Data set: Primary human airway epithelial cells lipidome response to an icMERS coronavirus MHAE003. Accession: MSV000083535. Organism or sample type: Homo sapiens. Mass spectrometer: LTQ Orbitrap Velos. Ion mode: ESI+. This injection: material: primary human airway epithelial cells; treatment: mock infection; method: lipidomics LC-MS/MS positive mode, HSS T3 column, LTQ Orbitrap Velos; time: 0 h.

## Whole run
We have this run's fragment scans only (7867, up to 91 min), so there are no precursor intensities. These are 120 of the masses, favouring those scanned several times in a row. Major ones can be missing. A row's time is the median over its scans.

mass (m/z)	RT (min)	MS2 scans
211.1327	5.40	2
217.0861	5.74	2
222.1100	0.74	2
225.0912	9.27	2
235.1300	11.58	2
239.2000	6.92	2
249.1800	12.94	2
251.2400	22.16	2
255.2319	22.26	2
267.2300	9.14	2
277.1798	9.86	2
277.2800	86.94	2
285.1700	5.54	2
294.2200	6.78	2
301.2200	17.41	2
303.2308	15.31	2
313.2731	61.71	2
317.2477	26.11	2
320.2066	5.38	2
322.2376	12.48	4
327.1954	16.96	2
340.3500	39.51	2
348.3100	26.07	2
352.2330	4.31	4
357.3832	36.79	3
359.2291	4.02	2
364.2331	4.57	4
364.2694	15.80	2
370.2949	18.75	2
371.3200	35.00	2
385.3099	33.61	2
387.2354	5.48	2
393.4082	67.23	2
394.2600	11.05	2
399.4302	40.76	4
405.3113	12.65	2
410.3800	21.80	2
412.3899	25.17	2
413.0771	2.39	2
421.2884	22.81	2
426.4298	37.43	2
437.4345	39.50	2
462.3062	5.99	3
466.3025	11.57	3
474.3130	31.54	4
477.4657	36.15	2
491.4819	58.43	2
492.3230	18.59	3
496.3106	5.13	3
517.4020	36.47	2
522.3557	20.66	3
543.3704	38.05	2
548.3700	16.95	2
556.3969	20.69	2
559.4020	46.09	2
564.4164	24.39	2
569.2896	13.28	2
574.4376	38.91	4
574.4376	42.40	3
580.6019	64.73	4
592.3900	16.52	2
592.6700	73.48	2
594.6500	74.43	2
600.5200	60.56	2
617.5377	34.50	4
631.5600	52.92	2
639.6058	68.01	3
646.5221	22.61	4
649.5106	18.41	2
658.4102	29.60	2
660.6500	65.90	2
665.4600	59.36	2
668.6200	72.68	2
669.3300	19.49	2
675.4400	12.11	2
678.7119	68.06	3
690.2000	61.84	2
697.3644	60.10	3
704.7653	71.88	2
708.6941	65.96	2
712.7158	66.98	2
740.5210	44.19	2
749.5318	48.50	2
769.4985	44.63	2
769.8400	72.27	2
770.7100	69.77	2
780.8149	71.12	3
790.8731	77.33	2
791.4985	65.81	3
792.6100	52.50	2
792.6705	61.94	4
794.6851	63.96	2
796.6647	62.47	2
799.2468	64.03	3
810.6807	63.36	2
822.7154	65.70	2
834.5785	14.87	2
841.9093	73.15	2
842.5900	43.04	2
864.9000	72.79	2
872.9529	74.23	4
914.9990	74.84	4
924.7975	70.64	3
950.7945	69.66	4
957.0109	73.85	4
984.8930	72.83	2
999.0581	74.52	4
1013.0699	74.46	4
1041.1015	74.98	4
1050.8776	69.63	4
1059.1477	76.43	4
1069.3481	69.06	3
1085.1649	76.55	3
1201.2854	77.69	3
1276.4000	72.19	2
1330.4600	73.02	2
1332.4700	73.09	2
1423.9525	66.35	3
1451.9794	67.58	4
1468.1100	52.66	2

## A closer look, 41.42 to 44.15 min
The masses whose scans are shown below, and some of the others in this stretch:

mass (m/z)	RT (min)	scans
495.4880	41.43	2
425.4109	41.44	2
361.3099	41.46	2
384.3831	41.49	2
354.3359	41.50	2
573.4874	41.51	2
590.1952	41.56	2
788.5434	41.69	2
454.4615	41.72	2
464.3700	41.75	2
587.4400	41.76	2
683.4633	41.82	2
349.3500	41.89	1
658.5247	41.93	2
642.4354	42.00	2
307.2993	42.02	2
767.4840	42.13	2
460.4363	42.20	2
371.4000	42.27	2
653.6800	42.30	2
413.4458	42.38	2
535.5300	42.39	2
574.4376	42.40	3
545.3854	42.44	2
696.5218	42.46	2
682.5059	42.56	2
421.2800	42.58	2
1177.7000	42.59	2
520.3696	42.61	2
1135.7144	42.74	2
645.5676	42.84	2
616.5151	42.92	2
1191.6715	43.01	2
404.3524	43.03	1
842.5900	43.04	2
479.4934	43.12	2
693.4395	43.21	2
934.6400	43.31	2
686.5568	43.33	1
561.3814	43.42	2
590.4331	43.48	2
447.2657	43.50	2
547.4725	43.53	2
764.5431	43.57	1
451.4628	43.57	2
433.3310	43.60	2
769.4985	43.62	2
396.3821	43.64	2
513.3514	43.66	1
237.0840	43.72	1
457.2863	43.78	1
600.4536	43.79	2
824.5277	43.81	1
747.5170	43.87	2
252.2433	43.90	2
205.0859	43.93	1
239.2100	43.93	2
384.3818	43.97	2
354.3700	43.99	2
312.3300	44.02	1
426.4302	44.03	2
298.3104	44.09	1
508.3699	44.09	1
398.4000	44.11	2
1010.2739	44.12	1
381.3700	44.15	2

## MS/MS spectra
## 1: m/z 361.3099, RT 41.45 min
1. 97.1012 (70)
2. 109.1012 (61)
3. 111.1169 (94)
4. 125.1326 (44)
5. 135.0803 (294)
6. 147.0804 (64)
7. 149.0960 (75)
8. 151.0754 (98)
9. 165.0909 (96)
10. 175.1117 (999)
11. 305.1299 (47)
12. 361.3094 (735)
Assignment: Candidate ion formulas, none certain: C24H41O2+, score 0.70. Under C24H41O2+: assigned ions: 175.1117 C12H15O+, 165.0909 C10H13O2+, 151.0754 C9H11O2+, 149.0960 C10H13O+, 147.0804 C10H11O+, 135.0803 C9H11O+, 125.1326 C9H17+, 111.1169 C8H15+, 109.1012 C8H13+, 97.1012 C7H13+.

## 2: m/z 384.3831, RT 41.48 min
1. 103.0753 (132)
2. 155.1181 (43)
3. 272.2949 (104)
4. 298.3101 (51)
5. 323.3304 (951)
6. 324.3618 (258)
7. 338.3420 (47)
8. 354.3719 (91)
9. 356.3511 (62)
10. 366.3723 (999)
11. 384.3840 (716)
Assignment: C24H50NO2+; most likely C24H49NO2 as [M+H]+. No structure assigned.
Fragment ions: 103.0753: C5H11O2+; 272.2949: C17H38NO+; 298.3101: C19H40NO+ (loss of C5H10O); 323.3304: C22H43O+ (loss of C2H7NO); 324.3618: C22H46N+ (loss of C2H4O2); 338.3420: C22H44NO+ (loss of C2H6O); 354.3719: C23H48NO+ (loss of CH2O); 356.3511: C22H46NO2+ (loss of C2H4); 366.3723: C24H48NO+ (loss of H2O); 384.3840: precursor

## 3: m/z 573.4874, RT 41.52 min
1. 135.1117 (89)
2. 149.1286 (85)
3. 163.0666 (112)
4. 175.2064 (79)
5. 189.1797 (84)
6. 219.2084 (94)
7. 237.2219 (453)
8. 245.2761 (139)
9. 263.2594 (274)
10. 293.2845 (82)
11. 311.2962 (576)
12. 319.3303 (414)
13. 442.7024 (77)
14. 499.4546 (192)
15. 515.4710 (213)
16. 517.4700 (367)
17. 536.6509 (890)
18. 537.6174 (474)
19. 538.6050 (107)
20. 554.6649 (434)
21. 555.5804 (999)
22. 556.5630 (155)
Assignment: Tentative composition C37H65O4+. Some main peaks are unassigned, so the spectrum may be mixed.

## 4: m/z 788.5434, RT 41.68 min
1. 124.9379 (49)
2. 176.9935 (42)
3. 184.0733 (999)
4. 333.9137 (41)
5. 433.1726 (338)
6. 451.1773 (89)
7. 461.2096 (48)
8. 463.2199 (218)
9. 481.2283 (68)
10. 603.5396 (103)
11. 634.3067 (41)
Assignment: Composition C42H79NO10P+; not identified further.
Fragment ions: 176.9935: C5H6O5P+; 184.0733: C5H15NO4P+

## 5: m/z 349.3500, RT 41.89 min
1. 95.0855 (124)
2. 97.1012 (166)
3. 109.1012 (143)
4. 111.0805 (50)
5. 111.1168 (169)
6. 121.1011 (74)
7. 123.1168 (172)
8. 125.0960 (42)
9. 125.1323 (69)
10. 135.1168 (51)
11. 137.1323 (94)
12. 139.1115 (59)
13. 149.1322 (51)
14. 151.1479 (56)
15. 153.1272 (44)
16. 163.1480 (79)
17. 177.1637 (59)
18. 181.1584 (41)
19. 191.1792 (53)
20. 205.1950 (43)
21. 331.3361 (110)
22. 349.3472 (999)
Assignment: Fragments with one fitting formula: 149.1322 C11H17+, 137.1323 C10H17+, 135.1168 C10H15+, 125.1323 C9H17+, 123.1168 C9H15+, 121.1011 C9H13+, 111.1168 C8H15+, 109.1012 C8H13+, 97.1012 C7H13+, 95.0855 C7H11+.

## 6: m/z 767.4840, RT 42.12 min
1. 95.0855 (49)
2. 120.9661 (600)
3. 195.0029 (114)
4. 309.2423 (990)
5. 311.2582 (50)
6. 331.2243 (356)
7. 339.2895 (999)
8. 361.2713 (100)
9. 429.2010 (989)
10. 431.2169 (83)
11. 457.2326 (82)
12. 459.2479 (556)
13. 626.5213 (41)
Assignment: C40H73NaO10P+; most likely C40H73O10P as [M+Na]+. No structure assigned. Class: Glycerophospholipids.
Fragment ions: 95.0855: C7H11+; 195.0029: C3H9NaO6P+; 309.2423: C19H33O3+; 311.2582: C19H35O3+; 339.2895: C21H39O3+

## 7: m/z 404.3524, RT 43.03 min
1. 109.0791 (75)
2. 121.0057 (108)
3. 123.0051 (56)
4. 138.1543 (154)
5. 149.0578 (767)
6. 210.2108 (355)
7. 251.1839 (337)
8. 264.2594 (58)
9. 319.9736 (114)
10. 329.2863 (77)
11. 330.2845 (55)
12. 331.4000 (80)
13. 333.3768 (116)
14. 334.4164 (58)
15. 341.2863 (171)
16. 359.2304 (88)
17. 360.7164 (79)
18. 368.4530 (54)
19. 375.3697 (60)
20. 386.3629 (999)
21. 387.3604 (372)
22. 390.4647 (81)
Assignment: Tentative composition C26H46NO2+.

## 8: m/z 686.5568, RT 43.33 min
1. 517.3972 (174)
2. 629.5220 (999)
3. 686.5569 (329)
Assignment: Candidate ion formulas, none certain: C39H76NO8+, score 0.36.

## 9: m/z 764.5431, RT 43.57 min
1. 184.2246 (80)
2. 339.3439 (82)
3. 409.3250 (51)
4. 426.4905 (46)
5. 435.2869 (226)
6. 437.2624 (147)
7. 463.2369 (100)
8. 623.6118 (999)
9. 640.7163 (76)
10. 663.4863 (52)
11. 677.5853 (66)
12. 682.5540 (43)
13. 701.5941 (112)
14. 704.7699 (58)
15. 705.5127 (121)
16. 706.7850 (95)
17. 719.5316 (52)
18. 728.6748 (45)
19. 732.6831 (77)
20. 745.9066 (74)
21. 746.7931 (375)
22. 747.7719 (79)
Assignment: Tentative composition C40H79NO10P+. Some main peaks are unassigned, so the spectrum may be mixed.

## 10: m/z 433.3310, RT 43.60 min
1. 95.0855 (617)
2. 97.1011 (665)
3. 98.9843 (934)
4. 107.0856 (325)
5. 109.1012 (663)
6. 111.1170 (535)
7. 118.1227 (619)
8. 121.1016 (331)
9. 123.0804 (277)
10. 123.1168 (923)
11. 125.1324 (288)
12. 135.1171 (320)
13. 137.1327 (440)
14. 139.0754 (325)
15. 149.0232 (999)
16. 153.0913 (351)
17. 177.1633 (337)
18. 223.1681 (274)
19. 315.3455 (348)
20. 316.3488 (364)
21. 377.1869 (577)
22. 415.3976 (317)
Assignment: Tentative composition C27H45O4+.
Fragment ions: 95.0855: C7H11+; 97.1011: C7H13+; 107.0856: C8H11+; 109.1012: C8H13+; 111.1170: C8H15+; 121.1016: C9H13+; 123.0804: C8H11O+; 123.1168: C9H15+; 125.1324: C9H17+; 135.1171: C10H15+; 137.1327: C10H17+; 139.0754: C8H11O2+; 149.0232: C8H5O3+; 153.0913: C9H13O2+; 177.1633: C13H21+; 223.1681: C14H23O2+

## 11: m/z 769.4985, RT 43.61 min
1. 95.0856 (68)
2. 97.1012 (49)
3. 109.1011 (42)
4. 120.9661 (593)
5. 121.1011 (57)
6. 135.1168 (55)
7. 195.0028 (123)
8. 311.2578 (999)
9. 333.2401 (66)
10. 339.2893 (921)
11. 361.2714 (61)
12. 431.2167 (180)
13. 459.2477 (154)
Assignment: Tentative composition C40H75NaO10P+.
Fragment ions: 95.0856: C7H11+; 97.1012: C7H13+; 109.1011: C8H13+; 121.1011: C9H13+; 135.1168: C10H15+; 195.0028: C3H9NaO6P+

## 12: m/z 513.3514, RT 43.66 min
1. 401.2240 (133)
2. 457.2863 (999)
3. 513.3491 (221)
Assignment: Tentative composition C32H50O3P+.
Fragment ions: 401.2240: C24H34O3P+; 457.2863: C28H42O3P+ (loss of C4H8); 513.3491: precursor
Ranked candidates for C32H49O3P [M+H]+: 12% CC(C)COp1oc2c(C(C)(C)C)cc(C(C)(C)C)cc2c2cc(C(C)(C)C)cc(C(C)(C)C)c2o1; 8% CCCCOp1oc2c(C(C)(C)C)cc(C(C)(C)C)cc2c2cc(C(C)(C)C)cc(C(C)(C)C)c2o1 (in silico); 4% CC(C)COp1oc2c(CC(C)C)cc(CC(C)C)cc2c2cc(CC(C)C)cc(CC(C)C)c2o1; 76% other

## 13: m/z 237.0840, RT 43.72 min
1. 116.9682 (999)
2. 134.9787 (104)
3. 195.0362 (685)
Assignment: Likely calcium adduct ion: CaC8H21O3S+.

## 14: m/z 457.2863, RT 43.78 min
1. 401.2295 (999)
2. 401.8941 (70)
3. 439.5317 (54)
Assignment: Tentative composition C28H42O3P+. This scan alone may not settle the call. Some main peaks are unassigned, so the spectrum may be mixed.

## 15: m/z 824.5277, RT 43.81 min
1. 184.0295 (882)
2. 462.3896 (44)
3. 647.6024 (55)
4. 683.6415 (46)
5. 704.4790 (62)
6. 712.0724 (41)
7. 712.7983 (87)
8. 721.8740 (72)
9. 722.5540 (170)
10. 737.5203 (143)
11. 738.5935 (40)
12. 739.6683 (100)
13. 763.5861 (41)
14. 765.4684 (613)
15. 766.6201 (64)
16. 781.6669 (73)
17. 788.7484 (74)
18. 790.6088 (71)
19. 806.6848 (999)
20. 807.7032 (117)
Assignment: Tentative composition C41H79NO13P+. This ion alone may not settle the call. Some main peaks are unassigned, so the spectrum may be mixed.

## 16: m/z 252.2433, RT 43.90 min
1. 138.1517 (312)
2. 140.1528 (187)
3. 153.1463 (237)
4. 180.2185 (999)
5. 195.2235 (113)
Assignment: Composition C15H30N3+; not identified further. This scan alone may not settle the call. Some main peaks are unassigned, so the spectrum may be mixed.

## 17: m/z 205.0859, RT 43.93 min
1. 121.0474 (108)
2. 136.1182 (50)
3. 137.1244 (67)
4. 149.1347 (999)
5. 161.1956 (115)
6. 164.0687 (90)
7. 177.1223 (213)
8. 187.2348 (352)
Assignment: Tentative composition C12H13O3+. This scan alone may not settle the call. Some main peaks are unassigned, so the spectrum may be mixed.

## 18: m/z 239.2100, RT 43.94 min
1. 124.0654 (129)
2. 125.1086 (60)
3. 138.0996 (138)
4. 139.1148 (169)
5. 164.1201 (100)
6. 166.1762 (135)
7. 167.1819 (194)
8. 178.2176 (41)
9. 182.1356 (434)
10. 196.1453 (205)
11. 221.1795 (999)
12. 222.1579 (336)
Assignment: Composition C14H27N2O+; not identified further. This scan alone may not settle the call. Some main peaks are unassigned, so the spectrum may be mixed.

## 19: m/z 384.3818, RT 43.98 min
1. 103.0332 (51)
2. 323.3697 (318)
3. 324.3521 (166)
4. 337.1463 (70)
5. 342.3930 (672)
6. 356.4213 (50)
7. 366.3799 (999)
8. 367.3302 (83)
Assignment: Composition C24H50NO2+; not identified further. This scan alone may not settle the call. Some main peaks are unassigned, so the spectrum may be mixed.

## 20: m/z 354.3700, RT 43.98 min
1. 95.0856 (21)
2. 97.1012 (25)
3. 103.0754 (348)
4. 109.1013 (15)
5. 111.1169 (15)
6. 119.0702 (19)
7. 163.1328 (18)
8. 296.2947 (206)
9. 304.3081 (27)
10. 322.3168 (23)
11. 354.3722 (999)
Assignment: Tentative composition C23H48NO+.

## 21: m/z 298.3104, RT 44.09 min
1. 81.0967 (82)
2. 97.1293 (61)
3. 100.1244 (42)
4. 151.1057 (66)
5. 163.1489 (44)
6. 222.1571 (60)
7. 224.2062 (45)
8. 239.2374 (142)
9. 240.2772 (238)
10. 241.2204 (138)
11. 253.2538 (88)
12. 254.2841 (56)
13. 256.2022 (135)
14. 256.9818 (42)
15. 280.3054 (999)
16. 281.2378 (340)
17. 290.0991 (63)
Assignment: Tentative composition C19H40NO+.

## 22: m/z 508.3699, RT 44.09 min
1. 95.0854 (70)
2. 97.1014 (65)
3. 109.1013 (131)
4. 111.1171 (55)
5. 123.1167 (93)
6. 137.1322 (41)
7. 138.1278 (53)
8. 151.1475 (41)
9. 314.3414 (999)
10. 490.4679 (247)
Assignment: Fragments with one fitting formula: 138.1278 C9H16N+, 123.1167 C9H15+, 111.1171 C8H15+, 109.1013 C8H13+, 97.1014 C7H13+, 95.0854 C7H11+.

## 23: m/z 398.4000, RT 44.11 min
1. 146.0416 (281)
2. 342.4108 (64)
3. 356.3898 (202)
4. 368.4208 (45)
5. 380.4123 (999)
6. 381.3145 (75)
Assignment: Tentative composition C25H52NO2+. This scan alone may not settle the call. Some main peaks are unassigned, so the spectrum may be mixed.

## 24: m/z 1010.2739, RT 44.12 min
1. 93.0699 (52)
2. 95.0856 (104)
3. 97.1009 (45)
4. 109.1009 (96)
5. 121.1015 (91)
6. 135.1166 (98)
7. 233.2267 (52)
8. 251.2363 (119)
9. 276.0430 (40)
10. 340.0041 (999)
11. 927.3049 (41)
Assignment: Fragments with one fitting formula: 135.1166 C10H15+, 121.1015 C9H13+, 109.1009 C8H13+, 95.0856 C7H11+, 93.0699 C7H9+.

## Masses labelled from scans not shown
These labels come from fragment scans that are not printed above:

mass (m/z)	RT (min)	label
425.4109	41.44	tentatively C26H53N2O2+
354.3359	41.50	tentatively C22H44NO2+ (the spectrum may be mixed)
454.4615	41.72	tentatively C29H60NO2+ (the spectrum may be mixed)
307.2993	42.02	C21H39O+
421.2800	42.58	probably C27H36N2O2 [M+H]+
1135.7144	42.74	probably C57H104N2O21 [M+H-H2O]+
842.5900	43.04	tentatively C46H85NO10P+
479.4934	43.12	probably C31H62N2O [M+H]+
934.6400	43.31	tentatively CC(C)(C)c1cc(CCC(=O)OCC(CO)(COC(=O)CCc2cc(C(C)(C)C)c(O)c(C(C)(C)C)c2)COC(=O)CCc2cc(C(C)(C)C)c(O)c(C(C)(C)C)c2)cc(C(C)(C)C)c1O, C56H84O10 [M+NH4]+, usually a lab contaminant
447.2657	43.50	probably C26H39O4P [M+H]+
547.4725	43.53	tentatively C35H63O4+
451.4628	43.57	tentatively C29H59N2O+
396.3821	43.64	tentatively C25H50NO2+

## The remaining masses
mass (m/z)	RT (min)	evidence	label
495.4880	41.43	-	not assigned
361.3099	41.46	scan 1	not assigned
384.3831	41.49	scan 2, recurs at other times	probably C24H49NO2 [M+H]+ (perhaps background, or a peak's tail)
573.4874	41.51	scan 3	tentatively C37H65O4+ (the spectrum may be mixed)
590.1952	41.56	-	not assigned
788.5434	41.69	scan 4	C42H79NO10P+
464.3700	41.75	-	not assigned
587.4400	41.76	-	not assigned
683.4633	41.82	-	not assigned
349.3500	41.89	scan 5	not assigned
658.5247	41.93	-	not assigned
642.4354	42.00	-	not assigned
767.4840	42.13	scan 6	probably C40H73O10P [M+Na]+
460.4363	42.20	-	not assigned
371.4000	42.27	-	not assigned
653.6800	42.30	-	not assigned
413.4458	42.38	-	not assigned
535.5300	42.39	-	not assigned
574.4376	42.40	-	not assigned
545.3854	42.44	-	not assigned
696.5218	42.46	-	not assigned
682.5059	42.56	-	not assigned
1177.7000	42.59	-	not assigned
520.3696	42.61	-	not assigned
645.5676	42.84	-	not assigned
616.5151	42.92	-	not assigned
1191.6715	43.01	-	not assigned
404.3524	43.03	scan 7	tentatively C26H46NO2+
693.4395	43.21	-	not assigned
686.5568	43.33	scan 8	not assigned
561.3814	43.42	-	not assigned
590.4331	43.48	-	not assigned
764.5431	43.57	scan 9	tentatively C40H79NO10P+ (the spectrum may be mixed)
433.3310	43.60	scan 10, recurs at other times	tentatively C27H45O4+ (perhaps background, or a peak's tail)
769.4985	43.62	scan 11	tentatively C40H75NaO10P+
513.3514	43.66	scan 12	tentatively C32H50O3P+
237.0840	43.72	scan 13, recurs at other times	probably a calcium adduct ion (perhaps background, or a peak's tail)
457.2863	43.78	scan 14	tentatively C28H42O3P+ (the spectrum may be mixed)
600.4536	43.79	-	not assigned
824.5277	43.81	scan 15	tentatively C41H79NO13P+ (the spectrum may be mixed)
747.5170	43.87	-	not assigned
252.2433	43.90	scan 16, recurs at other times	probably C15H30N3+ (the spectrum may be mixed) (perhaps background, or a peak's tail)
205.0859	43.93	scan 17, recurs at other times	tentatively C12H13O3+ (the spectrum may be mixed) (perhaps background, or a peak's tail)
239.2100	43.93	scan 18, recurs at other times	probably C14H27N2O+ (the spectrum may be mixed) (perhaps background, or a peak's tail)
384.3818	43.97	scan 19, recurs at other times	probably C24H50NO2+ (the spectrum may be mixed) (perhaps background, or a peak's tail)
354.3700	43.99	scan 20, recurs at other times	tentatively C23H48NO+ (perhaps background, or a peak's tail)
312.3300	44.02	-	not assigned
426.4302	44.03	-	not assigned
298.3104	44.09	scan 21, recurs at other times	tentatively C19H40NO+ (perhaps background, or a peak's tail)
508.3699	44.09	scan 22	not assigned
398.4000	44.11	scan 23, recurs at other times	tentatively C25H52NO2+ (the spectrum may be mixed) (perhaps background, or a peak's tail)
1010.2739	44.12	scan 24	not assigned
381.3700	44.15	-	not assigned